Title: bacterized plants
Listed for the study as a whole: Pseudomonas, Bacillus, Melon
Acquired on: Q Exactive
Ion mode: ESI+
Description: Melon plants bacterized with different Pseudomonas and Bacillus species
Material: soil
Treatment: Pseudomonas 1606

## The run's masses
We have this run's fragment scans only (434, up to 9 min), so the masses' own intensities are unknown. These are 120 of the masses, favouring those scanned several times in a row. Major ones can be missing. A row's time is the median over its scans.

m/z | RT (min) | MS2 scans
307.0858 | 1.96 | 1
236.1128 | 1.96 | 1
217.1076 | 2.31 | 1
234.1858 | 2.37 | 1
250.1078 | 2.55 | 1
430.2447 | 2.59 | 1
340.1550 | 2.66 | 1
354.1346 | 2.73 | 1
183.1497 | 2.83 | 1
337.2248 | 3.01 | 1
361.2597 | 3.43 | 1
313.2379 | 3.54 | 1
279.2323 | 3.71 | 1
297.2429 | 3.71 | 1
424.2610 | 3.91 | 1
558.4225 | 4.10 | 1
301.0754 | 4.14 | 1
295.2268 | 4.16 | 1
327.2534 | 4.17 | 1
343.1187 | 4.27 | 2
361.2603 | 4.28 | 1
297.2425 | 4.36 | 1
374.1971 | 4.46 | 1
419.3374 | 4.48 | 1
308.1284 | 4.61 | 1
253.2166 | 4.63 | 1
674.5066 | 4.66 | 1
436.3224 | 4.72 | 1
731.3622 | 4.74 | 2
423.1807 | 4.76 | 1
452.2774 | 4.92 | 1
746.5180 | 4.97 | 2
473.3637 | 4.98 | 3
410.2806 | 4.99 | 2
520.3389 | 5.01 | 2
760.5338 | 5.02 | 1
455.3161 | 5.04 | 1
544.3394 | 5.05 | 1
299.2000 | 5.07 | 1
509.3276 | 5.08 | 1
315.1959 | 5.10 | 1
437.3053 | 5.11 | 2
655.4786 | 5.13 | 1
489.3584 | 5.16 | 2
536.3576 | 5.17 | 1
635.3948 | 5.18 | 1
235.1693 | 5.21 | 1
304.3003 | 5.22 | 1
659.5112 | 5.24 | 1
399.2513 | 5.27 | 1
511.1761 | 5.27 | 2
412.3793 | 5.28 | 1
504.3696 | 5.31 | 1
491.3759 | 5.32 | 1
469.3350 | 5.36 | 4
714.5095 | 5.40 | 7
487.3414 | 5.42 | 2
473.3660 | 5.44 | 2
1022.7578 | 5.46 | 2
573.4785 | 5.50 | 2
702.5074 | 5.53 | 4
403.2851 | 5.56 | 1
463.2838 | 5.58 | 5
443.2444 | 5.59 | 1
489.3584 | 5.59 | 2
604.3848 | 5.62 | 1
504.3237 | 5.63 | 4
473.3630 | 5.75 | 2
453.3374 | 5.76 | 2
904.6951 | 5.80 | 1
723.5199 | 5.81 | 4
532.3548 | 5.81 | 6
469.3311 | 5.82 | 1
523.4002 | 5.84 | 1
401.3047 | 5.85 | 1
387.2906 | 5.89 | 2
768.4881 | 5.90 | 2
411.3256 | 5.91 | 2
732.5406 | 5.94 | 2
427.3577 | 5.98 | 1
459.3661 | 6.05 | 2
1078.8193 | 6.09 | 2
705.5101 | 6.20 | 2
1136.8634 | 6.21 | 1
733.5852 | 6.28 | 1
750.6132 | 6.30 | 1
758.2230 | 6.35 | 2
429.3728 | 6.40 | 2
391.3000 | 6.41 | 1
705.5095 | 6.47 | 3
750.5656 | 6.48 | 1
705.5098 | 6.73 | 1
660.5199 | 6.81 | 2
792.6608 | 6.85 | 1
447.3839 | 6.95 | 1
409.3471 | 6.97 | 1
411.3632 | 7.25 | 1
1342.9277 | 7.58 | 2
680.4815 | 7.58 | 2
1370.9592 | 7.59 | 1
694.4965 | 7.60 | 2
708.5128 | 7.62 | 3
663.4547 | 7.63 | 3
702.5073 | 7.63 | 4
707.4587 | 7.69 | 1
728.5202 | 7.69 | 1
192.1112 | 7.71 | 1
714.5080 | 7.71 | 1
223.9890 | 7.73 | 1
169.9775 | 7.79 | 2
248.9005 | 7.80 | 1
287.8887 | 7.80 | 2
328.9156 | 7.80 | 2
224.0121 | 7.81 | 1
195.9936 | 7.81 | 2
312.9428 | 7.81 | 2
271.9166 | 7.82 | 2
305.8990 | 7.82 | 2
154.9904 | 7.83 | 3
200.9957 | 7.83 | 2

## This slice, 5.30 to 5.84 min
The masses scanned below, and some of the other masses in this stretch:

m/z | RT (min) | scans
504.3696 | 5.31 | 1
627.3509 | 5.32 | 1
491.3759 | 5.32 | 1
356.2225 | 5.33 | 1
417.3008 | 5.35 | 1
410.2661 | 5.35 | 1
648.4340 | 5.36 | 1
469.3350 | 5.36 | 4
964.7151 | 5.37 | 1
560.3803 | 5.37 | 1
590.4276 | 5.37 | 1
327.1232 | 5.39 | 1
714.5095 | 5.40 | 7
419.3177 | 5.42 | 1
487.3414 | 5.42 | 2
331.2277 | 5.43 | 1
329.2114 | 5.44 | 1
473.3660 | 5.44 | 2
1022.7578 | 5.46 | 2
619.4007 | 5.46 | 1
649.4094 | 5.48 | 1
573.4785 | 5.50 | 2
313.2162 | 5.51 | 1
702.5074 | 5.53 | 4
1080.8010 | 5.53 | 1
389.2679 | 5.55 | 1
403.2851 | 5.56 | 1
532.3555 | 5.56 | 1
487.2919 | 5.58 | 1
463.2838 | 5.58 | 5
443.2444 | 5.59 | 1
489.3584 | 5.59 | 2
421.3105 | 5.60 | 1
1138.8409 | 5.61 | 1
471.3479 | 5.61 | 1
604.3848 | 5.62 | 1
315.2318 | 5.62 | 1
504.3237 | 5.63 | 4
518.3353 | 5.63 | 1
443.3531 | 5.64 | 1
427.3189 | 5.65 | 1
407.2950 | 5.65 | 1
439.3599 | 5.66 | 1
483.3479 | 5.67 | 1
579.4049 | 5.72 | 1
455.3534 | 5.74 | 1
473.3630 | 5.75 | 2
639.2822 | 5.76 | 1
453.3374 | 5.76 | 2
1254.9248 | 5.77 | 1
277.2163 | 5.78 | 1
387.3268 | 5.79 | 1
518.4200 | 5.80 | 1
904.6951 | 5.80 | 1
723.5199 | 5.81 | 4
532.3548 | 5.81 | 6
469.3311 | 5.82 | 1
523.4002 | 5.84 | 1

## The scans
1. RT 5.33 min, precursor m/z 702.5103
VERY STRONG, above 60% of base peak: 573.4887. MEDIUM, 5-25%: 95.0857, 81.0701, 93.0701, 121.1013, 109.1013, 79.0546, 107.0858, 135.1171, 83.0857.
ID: Composition C38H73NO8P+; not identified further.
Peaks: 573.4887 C37H65O4+ | 135.1171 C10H15+ | 109.1013 C8H13+ | 107.0858 C8H11+ | 95.0857 C7H11+ | 93.0701 C7H9+ | 83.0857 C6H11+ | 81.0701 C6H9+ | 79.0546 C6H7+

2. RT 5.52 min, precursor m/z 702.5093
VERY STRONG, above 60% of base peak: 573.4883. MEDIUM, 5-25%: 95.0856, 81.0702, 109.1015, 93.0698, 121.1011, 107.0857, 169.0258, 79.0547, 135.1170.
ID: Composition C38H73NO8P+; not identified further.
Peaks: 573.4883 C37H65O4+ | 169.0258 C4H10O5P+ | 135.1170 C10H15+ | 109.1015 C8H13+ | 107.0857 C8H11+ | 95.0856 C7H11+ | 93.0698 C7H9+ | 81.0702 C6H9+ | 79.0547 C6H7+

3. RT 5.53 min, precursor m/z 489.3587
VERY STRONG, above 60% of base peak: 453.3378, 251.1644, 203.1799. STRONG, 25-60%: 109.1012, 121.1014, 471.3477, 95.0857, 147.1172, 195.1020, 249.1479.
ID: Composition C30H49O5+; not identified further.
Peaks: 471.3477 C30H47O4+ (loss of H2O) | 453.3378 C30H45O3+ (loss of 2 H2O) | 251.1644 C15H23O3+ | 249.1479 C15H21O3+ | 203.1799 C15H23+ | 195.1020 C11H15O3+ | 147.1172 C11H15+ | 109.1012 C8H13+ | 95.0857 C7H11+

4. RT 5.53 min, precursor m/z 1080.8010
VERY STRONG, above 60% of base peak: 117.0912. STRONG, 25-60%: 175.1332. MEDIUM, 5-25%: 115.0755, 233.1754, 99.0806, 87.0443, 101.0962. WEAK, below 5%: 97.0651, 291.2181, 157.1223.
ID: Tentatively CC(O)COC(C)COC(C)COC(C)COC(C)COC(C)COC(C)COC(C)COC(C)COC(C)COC(C)COC(C)COC(C)COC(C)COC(C)COC(C)COC(C)COC(C)CO (C54H110O19, [M+NH4]+). Class: Organooxygen compounds.
Chance of each structure for C54H110O19 [M+NH4]+: CC(O)COC(C)COC(C)COC(C)COC(C)COC(C)COC(C)COC(C)COC(C)COC(C)COC(C)COC(C)COC(C)COC(C)COC(C)COC(C)COC(C)COC(C)CO 0.64 | something else 0.36
Peaks: 233.1754 C12H25O4+ | 175.1332 C9H19O3+ | 117.0912 C6H13O2+ | 115.0755 C6H11O2+ | 101.0962 C6H13O+ | 99.0806 C6H11O+ | 87.0443 C4H7O2+

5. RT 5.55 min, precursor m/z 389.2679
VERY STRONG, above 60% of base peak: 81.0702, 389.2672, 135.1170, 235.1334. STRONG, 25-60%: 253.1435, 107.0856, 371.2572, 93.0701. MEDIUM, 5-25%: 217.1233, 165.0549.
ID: Tentative composition C24H37O4+.
Peaks: 389.2672 C24H37O4+ (precursor) | 371.2572 C24H35O3+ (loss of H2O) | 253.1435 C14H21O4+ | 235.1334 C14H19O3+ | 217.1233 C14H17O2+ | 165.0549 C9H9O3+ | 135.1170 C10H15+ | 107.0856 C8H11+ | 93.0701 C7H9+ | 81.0702 C6H9+

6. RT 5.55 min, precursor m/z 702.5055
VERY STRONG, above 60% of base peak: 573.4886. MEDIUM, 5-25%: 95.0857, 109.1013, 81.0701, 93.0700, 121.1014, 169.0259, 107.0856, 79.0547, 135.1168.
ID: Composition C38H73NO8P+; not identified further. Class: Glycerophospholipids.
Peaks: 573.4886 C37H65O4+ | 169.0259 C4H10O5P+ | 135.1168 C10H15+ | 109.1013 C8H13+ | 107.0856 C8H11+ | 95.0857 C7H11+ | 93.0700 C7H9+ | 81.0701 C6H9+ | 79.0547 C6H7+

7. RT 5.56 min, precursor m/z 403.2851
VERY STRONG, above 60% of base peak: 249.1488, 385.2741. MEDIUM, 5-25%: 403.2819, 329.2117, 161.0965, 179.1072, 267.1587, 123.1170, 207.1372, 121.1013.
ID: Composition C25H39O4+; not identified further.
Peaks: 403.2819 C25H39O4+ (precursor) | 385.2741 C25H37O3+ (loss of H2O) | 329.2117 C21H29O3+ (loss of C4H10O) | 267.1587 C15H23O4+ | 249.1488 C15H21O3+ | 207.1372 C13H19O2+ | 179.1072 C11H15O2+ | 161.0965 C11H13O+ | 123.1170 C9H15+

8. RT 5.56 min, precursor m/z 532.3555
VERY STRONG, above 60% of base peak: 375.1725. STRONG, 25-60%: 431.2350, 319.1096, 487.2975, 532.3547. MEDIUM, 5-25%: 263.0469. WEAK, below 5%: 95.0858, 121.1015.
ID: Neutral losses: C2H7N to 487.2975. Formula candidates: C31H51NO4P+, score 0.41. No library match.

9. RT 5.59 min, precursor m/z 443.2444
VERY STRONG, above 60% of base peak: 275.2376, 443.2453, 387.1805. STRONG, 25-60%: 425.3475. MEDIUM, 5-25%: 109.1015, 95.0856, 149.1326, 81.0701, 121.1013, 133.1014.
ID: Tentative composition C26H35O6+.
Peaks: 443.2453 C26H35O6+ (precursor) | 387.1805 C22H27O6+ (loss of C4H8) | 275.2376 C19H31O+ | 149.1326 C11H17+ | 133.1014 C10H13+ | 109.1015 C8H13+ | 95.0856 C7H11+ | 81.0701 C6H9+

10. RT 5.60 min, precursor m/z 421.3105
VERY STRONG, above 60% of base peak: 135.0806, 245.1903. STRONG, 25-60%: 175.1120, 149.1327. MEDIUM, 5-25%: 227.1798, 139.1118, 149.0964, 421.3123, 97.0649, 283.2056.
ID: Tentative composition C29H41O2+.
Peaks: 421.3123 C29H41O2+ (precursor) | 283.2056 C20H27O+ | 245.1903 C17H25O+ | 227.1798 C17H23+ | 175.1120 C12H15O+ | 149.1327 C11H17+ | 149.0964 C10H13O+ | 139.1118 C9H15O+ | 135.0806 C9H11O+ | 97.0649 C6H9O+

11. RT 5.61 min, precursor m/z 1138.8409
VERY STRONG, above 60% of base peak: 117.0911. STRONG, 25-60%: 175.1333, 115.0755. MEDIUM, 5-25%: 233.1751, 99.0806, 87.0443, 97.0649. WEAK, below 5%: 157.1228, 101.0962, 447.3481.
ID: Tentatively CC(O)COC(C)COC(C)COC(C)COC(C)COC(C)COC(C)COC(C)COC(C)COC(C)COC(C)COC(C)COC(C)COC(C)COC(C)COC(C)COC(C)COC(C)COC(C)CO (C57H116O20, [M+NH4]+).
Chance of each structure for C57H116O20 [M+NH4]+: CC(O)COC(C)COC(C)COC(C)COC(C)COC(C)COC(C)COC(C)COC(C)COC(C)COC(C)COC(C)COC(C)COC(C)COC(C)COC(C)COC(C)COC(C)COC(C)CO 0.62 | something else 0.38
Peaks: 233.1751 C12H25O4+ | 175.1333 C9H19O3+ | 117.0911 C6H13O2+ | 115.0755 C6H11O2+ | 99.0806 C6H11O+ | 97.0649 C6H9O+ | 87.0443 C4H7O2+

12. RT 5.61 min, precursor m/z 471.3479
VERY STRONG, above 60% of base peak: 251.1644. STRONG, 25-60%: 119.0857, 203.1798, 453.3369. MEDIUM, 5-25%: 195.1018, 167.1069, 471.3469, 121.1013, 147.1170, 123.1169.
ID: Composition C30H47O4+; not identified further.
Peaks: 471.3469 C30H47O4+ (precursor) | 453.3369 C30H45O3+ (loss of H2O) | 251.1644 C15H23O3+ | 203.1798 C15H23+ | 195.1018 C11H15O3+ | 167.1069 C10H15O2+ | 147.1170 C11H15+ | 123.1169 C9H15+ | 119.0857 C9H11+

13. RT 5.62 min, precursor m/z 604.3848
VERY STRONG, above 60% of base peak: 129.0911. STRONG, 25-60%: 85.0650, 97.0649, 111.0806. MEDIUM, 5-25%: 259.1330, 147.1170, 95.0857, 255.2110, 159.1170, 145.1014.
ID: Tentatively Tetronomycin, C=C1OC(=O)C(C(=O)C(C)C2C(C)CCCC2C=C(CO)C2OC(C=CCC3CCC(C(C)OC)O3)CCC2C)=C1O (C34H50O8, [M+NH4]+).
Chance of each structure for C34H50O8 [M+NH4]+: Tetronomycin, C=C1OC(=O)C(C(=O)C(C)C2C(C)CCCC2C=C(CO)C2OC(C=CCC3CCC(C(C)OC)O3)CCC2C)=C1O 0.65 | something else 0.35
Peaks: 259.1330 C16H19O3+ | 255.2110 C19H27+ | 159.1170 C12H15+ | 147.1170 C11H15+ | 145.1014 C11H13+ | 129.0911 C7H13O2+ | 111.0806 C7H11O+ | 97.0649 C6H9O+ | 95.0857 C7H11+ | 85.0650 C5H9O+

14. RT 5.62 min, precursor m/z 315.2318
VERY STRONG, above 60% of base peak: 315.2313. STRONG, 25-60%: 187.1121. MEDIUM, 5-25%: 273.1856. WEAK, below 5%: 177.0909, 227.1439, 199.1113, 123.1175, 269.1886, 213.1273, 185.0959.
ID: Likely formula C21H30O2 ([M+H]+, ion C21H31O2+). Class: Prenol lipids.
Peaks: 315.2313 C21H31O2+ (precursor) | 273.1856 C18H25O2+ (loss of C3H6) | 227.1439 C16H19O+ (loss of C5H12O) | 213.1273 C15H17O+ | 199.1113 C14H15O+ | 187.1121 C13H15O+ | 185.0959 C13H13O+ | 177.0909 C11H13O2+ | 123.1175 C9H15+

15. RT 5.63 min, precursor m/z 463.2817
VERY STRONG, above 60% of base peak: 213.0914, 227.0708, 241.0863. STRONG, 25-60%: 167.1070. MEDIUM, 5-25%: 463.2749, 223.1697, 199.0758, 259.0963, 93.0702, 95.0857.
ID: Reads as siloxane background ion. A better scan would help confirm this.

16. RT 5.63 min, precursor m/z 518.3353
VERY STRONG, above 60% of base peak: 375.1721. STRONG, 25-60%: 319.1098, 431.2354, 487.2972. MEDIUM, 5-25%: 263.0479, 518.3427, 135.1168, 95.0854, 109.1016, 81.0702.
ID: Fragments with one fitting formula: 135.1168 C10H15+, 109.1016 C8H13+, 95.0854 C7H11+, 81.0702 C6H9+. No formula scored well. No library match.

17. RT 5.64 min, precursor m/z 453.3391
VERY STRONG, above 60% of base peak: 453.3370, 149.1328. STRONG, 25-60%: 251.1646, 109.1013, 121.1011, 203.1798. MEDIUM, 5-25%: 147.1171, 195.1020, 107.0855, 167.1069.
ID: Composition C30H45O3+; not identified further.
Peaks: 453.3370 C30H45O3+ (precursor) | 251.1646 C15H23O3+ | 203.1798 C15H23+ | 195.1020 C11H15O3+ | 167.1069 C10H15O2+ | 149.1328 C11H17+ | 147.1171 C11H15+ | 109.1013 C8H13+ | 107.0855 C8H11+

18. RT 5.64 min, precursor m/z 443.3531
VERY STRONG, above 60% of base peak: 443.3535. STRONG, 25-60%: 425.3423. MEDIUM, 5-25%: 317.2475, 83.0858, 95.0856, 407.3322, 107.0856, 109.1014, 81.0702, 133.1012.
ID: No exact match. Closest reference: Deoxycholic acid, CC(CCC(=O)O)C1CCC2C3CCC4CC(O)CCC4(C)C3CC(O)C12C ([M+H-H2O]+ 375.2894), shifted by +68.0626 (+C5H8). Ion formula C29H47O3+. The link is tentative.
Peaks: 443.3535 C29H47O3+ (precursor) | 425.3423 C29H45O2+ (loss of H2O) | 407.3322 C29H43O+ (loss of 2 H2O) | 133.1012 C10H13+ | 109.1014 C8H13+ | 107.0856 C8H11+ | 95.0856 C7H11+ | 83.0858 C6H11+ | 81.0702 C6H9+

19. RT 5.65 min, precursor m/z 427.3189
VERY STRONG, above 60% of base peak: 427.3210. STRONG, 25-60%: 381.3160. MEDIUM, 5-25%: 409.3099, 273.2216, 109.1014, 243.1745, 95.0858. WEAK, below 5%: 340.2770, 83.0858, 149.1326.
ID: Likely formula C28H42O3 ([M+H]+, ion C28H43O3+).
Chance of each structure for C28H42O3 [M+H]+: CC1(C)CCCC2(C)C1CCC1(C)C3CCC4(C)CCC(C(=O)O)CC4C3=CC(=O)C12 0.31 | something else 0.69
Peaks: 427.3210 C28H43O3+ (precursor) | 409.3099 C28H41O2+ (loss of H2O) | 381.3160 C27H41O+ (loss of CH2O2) | 273.2216 C19H29O+ | 243.1745 C17H23O+ | 149.1326 C11H17+ | 109.1014 C8H13+ | 95.0858 C7H11+ | 83.0858 C6H11+

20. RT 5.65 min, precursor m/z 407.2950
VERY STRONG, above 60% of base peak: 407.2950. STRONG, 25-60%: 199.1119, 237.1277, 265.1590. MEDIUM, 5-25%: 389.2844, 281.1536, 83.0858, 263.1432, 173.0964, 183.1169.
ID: Composition C28H39O2+; not identified further.
Peaks: 407.2950 C28H39O2+ (precursor) | 389.2844 C28H37O+ (loss of H2O) | 281.1536 C19H21O2+ | 265.1590 C19H21O+ | 263.1432 C19H19O+ | 237.1277 C17H17O+ | 199.1119 C14H15O+ | 183.1169 C14H15+ | 173.0964 C12H13O+ | 83.0858 C6H11+

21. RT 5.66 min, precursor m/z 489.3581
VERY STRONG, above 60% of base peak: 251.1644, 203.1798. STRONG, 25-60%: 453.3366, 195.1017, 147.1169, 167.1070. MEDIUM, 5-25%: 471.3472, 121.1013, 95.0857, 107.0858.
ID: Composition C30H49O5+; not identified further.
Peaks: 471.3472 C30H47O4+ (loss of H2O) | 453.3366 C30H45O3+ (loss of 2 H2O) | 251.1644 C15H23O3+ | 203.1798 C15H23+ | 195.1017 C11H15O3+ | 167.1070 C10H15O2+ | 147.1169 C11H15+ | 107.0858 C8H11+ | 95.0857 C7H11+

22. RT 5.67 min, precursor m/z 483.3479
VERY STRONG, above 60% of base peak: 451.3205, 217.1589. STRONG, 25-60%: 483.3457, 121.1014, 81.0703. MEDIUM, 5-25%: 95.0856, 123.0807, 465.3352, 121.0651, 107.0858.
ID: Composition C31H47O4+; not identified further.
Peaks: 483.3457 C31H47O4+ (precursor) | 465.3352 C31H45O3+ (loss of H2O) | 451.3205 C30H43O3+ (loss of CH4O) | 217.1589 C15H21O+ | 123.0807 C8H11O+ | 121.0651 C8H9O+ | 107.0858 C8H11+ | 95.0856 C7H11+ | 81.0703 C6H9+

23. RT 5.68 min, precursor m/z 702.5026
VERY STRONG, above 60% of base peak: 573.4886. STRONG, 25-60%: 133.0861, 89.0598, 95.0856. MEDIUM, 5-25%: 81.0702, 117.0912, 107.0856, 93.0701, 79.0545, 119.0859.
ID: Tentatively CCC=CCC=CCC=CCCCCCCCC(=O)OC(COC(=O)CCCCCCCCCCCCCCC)COP(=O)(O)OC or a related isomer (C38H69O8P, [M+NH4]+).
Peaks: 573.4886 C37H65O4+ | 119.0859 C9H11+ | 117.0912 C6H13O2+ | 107.0856 C8H11+ | 95.0856 C7H11+ | 93.0701 C7H9+ | 81.0702 C6H9+ | 79.0545 C6H7+

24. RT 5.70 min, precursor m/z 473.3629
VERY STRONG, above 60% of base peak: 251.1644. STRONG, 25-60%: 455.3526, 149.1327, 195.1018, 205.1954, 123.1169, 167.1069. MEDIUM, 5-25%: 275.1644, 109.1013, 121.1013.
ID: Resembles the [M+H-H2O]+ spectrum of Asiatic Acid (CC1CCC2(C(=O)O)CCC3(C)C(=CCC4C5(C)CC(O)C(O)C(C)(CO)C5CCC43C)C2C1C, m/z 471.3469); the precursor differs by +H2. That gives C30H49O4+. Reads as two more hydrogens (a reduced form). The link is tentative.
Peaks: 455.3526 C30H47O3+ (loss of H2O) | 251.1644 C15H23O3+ | 205.1954 C15H25+ | 195.1018 C11H15O3+ | 167.1069 C10H15O2+ | 149.1327 C11H17+ | 123.1169 C9H15+ | 109.1013 C8H13+

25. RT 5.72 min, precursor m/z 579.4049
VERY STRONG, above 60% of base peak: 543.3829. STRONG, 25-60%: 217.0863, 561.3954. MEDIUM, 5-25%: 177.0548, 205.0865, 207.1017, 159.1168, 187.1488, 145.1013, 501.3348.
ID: Tentative composition C37H55O5+.
Peaks: 561.3954 C37H53O4+ (loss of H2O) | 543.3829 C37H51O3+ (loss of 2 H2O) | 501.3348 C34H45O3+ | 217.0863 C13H13O3+ | 207.1017 C12H15O3+ | 205.0865 C12H13O3+ | 187.1488 C14H19+ | 177.0548 C10H9O3+ | 159.1168 C12H15+ | 145.1013 C11H13+

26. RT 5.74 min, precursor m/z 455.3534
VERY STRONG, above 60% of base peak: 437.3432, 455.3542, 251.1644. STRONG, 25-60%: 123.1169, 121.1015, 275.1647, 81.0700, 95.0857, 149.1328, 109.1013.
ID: Composition C30H47O3+; not identified further.
Peaks: 455.3542 C30H47O3+ (precursor) | 437.3432 C30H45O2+ (loss of H2O) | 275.1647 C17H23O3+ | 251.1644 C15H23O3+ | 149.1328 C11H17+ | 123.1169 C9H15+ | 109.1013 C8H13+ | 95.0857 C7H11+ | 81.0700 C6H9+

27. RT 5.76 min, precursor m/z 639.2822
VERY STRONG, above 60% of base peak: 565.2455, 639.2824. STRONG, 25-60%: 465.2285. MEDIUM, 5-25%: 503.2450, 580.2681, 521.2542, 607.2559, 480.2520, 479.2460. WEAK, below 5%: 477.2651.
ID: Tentative composition C36H39N4O7+.
Peaks: 639.2824 C36H39N4O7+ (precursor) | 607.2559 C35H35N4O6+ (loss of CH4O) | 565.2455 C33H33N4O5+ (loss of C3H6O2)

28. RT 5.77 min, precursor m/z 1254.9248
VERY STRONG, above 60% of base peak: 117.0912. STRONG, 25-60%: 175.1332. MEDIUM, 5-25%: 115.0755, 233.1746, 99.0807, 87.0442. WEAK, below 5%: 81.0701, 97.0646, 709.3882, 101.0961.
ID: Likely CC(O)COC(C)COC(C)COC(C)COC(C)COC(C)COC(C)COC(C)COC(C)COC(C)COC(C)COC(C)COC(C)COC(C)COC(C)COC(C)COC(C)COC(C)COC(C)COC(C)COC(C)CO (C63H128O22, [M+NH4]+).
Chance of each structure for C63H128O22 [M+NH4]+: CC(O)COC(C)COC(C)COC(C)COC(C)COC(C)COC(C)COC(C)COC(C)COC(C)COC(C)COC(C)COC(C)COC(C)COC(C)COC(C)COC(C)COC(C)COC(C)COC(C)COC(C)CO 0.77 | something else 0.23
Peaks: 233.1746 C12H25O4+ | 175.1332 C9H19O3+ | 117.0912 C6H13O2+ | 115.0755 C6H11O2+ | 99.0807 C6H11O+ | 97.0646 C6H9O+ | 87.0442 C4H7O2+ | 81.0701 C6H9+

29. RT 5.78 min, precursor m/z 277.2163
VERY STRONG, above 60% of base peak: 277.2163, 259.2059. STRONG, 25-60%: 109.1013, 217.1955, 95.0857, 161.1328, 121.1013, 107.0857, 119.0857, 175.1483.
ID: Composition C18H29O2+; not identified further.
Peaks: 277.2163 C18H29O2+ (precursor) | 259.2059 C18H27O+ (loss of H2O) | 217.1955 C16H25+ (loss of C2H4O2) | 175.1483 C13H19+ | 161.1328 C12H17+ | 119.0857 C9H11+ | 109.1013 C8H13+ | 107.0857 C8H11+ | 95.0857 C7H11+

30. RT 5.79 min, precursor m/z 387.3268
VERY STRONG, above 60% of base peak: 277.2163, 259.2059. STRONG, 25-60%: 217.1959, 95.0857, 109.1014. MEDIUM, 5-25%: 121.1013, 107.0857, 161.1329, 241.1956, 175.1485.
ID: Tentative composition C26H43O2+. This ion alone may not settle the call.
Peaks: 277.2163 C18H29O2+ | 259.2059 C18H27O+ | 241.1956 C18H25+ | 217.1959 C16H25+ | 175.1485 C13H19+ | 161.1329 C12H17+ | 109.1014 C8H13+ | 107.0857 C8H11+ | 95.0857 C7H11+

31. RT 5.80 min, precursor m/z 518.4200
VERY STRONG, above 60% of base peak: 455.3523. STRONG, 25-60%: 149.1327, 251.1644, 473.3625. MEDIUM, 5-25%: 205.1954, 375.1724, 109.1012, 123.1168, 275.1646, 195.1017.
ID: Tentative composition C32H56NO4+.
Peaks: 473.3625 C30H49O4+ (loss of C2H7N) | 455.3523 C30H47O3+ | 275.1646 C17H23O3+ | 251.1644 C15H23O3+ | 205.1954 C15H25+ | 195.1017 C11H15O3+ | 149.1327 C11H17+ | 123.1168 C9H15+ | 109.1012 C8H13+

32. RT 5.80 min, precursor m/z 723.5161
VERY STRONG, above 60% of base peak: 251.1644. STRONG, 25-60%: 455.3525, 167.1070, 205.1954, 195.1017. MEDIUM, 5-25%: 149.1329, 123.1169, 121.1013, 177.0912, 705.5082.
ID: Formula candidates: C38H76O10P+, score 0.72; C40H71N2O9+, score 0.18. Top candidate: [M+H]+ of C38H75O10P. If C38H76O10P+: fragments: 705.5082 C38H74O9P+, 455.3525 C23H52O6P+, 251.1644 C15H23O3+, 205.1954 C15H25+, 195.1017 C11H15O3+, 177.0912 C11H13O2+, 167.1070 C10H15O2+, 149.1329 C11H17+, 123.1169 C9H15+. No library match.

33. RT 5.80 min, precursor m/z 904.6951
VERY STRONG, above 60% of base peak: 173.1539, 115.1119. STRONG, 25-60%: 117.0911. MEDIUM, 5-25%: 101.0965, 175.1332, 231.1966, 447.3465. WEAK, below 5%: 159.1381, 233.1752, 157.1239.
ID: Tentative composition C46H98NO15+. Class: Organooxygen compounds.
Chance of each structure for C46H94O15 [M+NH4]+: CCCCOCC(C)OCC(C)OCC(C)OCC(C)OCC(C)OCC(C)OCC(C)OCC(C)OCC(C)OCC(C)OCC(C)OCC(C)OCC(C)OCC(C)O 0.43 | CCCCOC(C)COC(C)COC(C)COC(C)COC(C)COC(C)COC(C)COC(C)COC(C)COC(C)COC(C)COC(C)COC(C)COC(C)CO 0.09 | something else 0.48
Peaks: 447.3465 C28H47O4+ | 231.1966 C13H27O3+ | 175.1332 C9H19O3+ | 173.1539 C10H21O2+ | 117.0911 C6H13O2+ | 115.1119 C7H15O+ | 101.0965 C6H13O+

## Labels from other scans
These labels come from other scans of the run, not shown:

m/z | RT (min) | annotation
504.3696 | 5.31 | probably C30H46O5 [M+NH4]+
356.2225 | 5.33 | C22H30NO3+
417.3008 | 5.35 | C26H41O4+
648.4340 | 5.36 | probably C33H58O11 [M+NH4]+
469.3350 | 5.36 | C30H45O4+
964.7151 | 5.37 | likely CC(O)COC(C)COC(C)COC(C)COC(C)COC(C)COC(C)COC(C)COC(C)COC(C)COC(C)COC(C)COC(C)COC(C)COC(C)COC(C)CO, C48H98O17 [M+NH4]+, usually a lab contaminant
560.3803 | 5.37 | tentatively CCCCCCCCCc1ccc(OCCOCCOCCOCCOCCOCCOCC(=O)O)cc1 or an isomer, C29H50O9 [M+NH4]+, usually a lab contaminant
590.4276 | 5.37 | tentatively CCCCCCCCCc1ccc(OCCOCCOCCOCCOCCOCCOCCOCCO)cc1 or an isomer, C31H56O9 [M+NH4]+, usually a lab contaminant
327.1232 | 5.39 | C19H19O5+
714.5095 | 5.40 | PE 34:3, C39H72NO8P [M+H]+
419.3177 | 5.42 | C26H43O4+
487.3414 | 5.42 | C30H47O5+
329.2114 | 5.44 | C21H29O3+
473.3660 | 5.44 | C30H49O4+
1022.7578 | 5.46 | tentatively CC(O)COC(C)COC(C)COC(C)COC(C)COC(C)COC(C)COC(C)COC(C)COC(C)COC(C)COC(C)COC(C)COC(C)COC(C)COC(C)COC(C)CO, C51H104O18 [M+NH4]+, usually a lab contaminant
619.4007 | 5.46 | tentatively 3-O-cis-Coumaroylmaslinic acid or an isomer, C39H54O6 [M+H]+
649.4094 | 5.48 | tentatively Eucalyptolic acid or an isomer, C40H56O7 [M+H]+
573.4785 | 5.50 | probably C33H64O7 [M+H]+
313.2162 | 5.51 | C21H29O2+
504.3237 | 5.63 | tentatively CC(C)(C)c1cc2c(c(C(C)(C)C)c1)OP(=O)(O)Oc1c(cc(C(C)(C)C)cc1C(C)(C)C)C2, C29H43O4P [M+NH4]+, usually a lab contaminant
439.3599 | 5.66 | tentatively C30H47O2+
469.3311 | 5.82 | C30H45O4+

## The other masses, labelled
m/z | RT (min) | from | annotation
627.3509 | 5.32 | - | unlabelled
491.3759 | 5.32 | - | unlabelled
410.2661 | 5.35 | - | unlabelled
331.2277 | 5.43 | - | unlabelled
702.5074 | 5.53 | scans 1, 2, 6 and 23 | tentatively CCC=CCC=CCC=CCCCCCCCC(=O)OC(COC(=O)CCCCCCCCCCCCCCC)COP(=O)(O)OC or an isomer, C38H69O8P [M+NH4]+
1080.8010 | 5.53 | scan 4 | tentatively CC(O)COC(C)COC(C)COC(C)COC(C)COC(C)COC(C)COC(C)COC(C)COC(C)COC(C)COC(C)COC(C)COC(C)COC(C)COC(C)COC(C)COC(C)CO, C54H110O19 [M+NH4]+, usually a lab contaminant
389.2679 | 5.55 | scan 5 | tentatively C24H37O4+
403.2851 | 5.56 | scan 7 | C25H39O4+
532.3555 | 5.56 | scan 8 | unlabelled
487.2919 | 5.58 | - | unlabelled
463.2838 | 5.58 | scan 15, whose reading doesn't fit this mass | unlabelled
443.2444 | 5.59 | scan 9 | tentatively C26H35O6+
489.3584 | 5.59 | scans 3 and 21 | C30H49O5+
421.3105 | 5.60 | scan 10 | tentatively C29H41O2+
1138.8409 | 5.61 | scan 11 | tentatively CC(O)COC(C)COC(C)COC(C)COC(C)COC(C)COC(C)COC(C)COC(C)COC(C)COC(C)COC(C)COC(C)COC(C)COC(C)COC(C)COC(C)COC(C)COC(C)CO, C57H116O20 [M+NH4]+, usually a lab contaminant
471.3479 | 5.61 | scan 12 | C30H47O4+
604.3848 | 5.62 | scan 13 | tentatively Tetronomycin, C34H50O8 [M+NH4]+
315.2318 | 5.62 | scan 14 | probably C21H30O2 [M+H]+
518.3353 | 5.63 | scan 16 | unlabelled
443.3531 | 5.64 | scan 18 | C29H47O3+
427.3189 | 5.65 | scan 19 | probably C28H42O3 [M+H]+
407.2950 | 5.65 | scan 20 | C28H39O2+
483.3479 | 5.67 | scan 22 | C31H47O4+
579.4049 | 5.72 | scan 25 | tentatively C37H55O5+
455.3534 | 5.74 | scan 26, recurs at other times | C30H47O3+ (perhaps background, or a peak's tail)
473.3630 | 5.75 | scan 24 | C30H49O4+
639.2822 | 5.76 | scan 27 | tentatively C36H39N4O7+
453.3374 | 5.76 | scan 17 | C30H45O3+
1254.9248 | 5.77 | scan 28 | likely CC(O)COC(C)COC(C)COC(C)COC(C)COC(C)COC(C)COC(C)COC(C)COC(C)COC(C)COC(C)COC(C)COC(C)COC(C)COC(C)COC(C)COC(C)COC(C)COC(C)COC(C)CO, C63H128O22 [M+NH4]+, usually a lab contaminant
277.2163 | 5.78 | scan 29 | C18H29O2+
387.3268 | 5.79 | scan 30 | tentatively C26H43O2+
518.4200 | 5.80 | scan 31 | tentatively C32H56NO4+
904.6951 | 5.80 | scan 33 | tentatively C46H98NO15+
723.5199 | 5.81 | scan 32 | unlabelled
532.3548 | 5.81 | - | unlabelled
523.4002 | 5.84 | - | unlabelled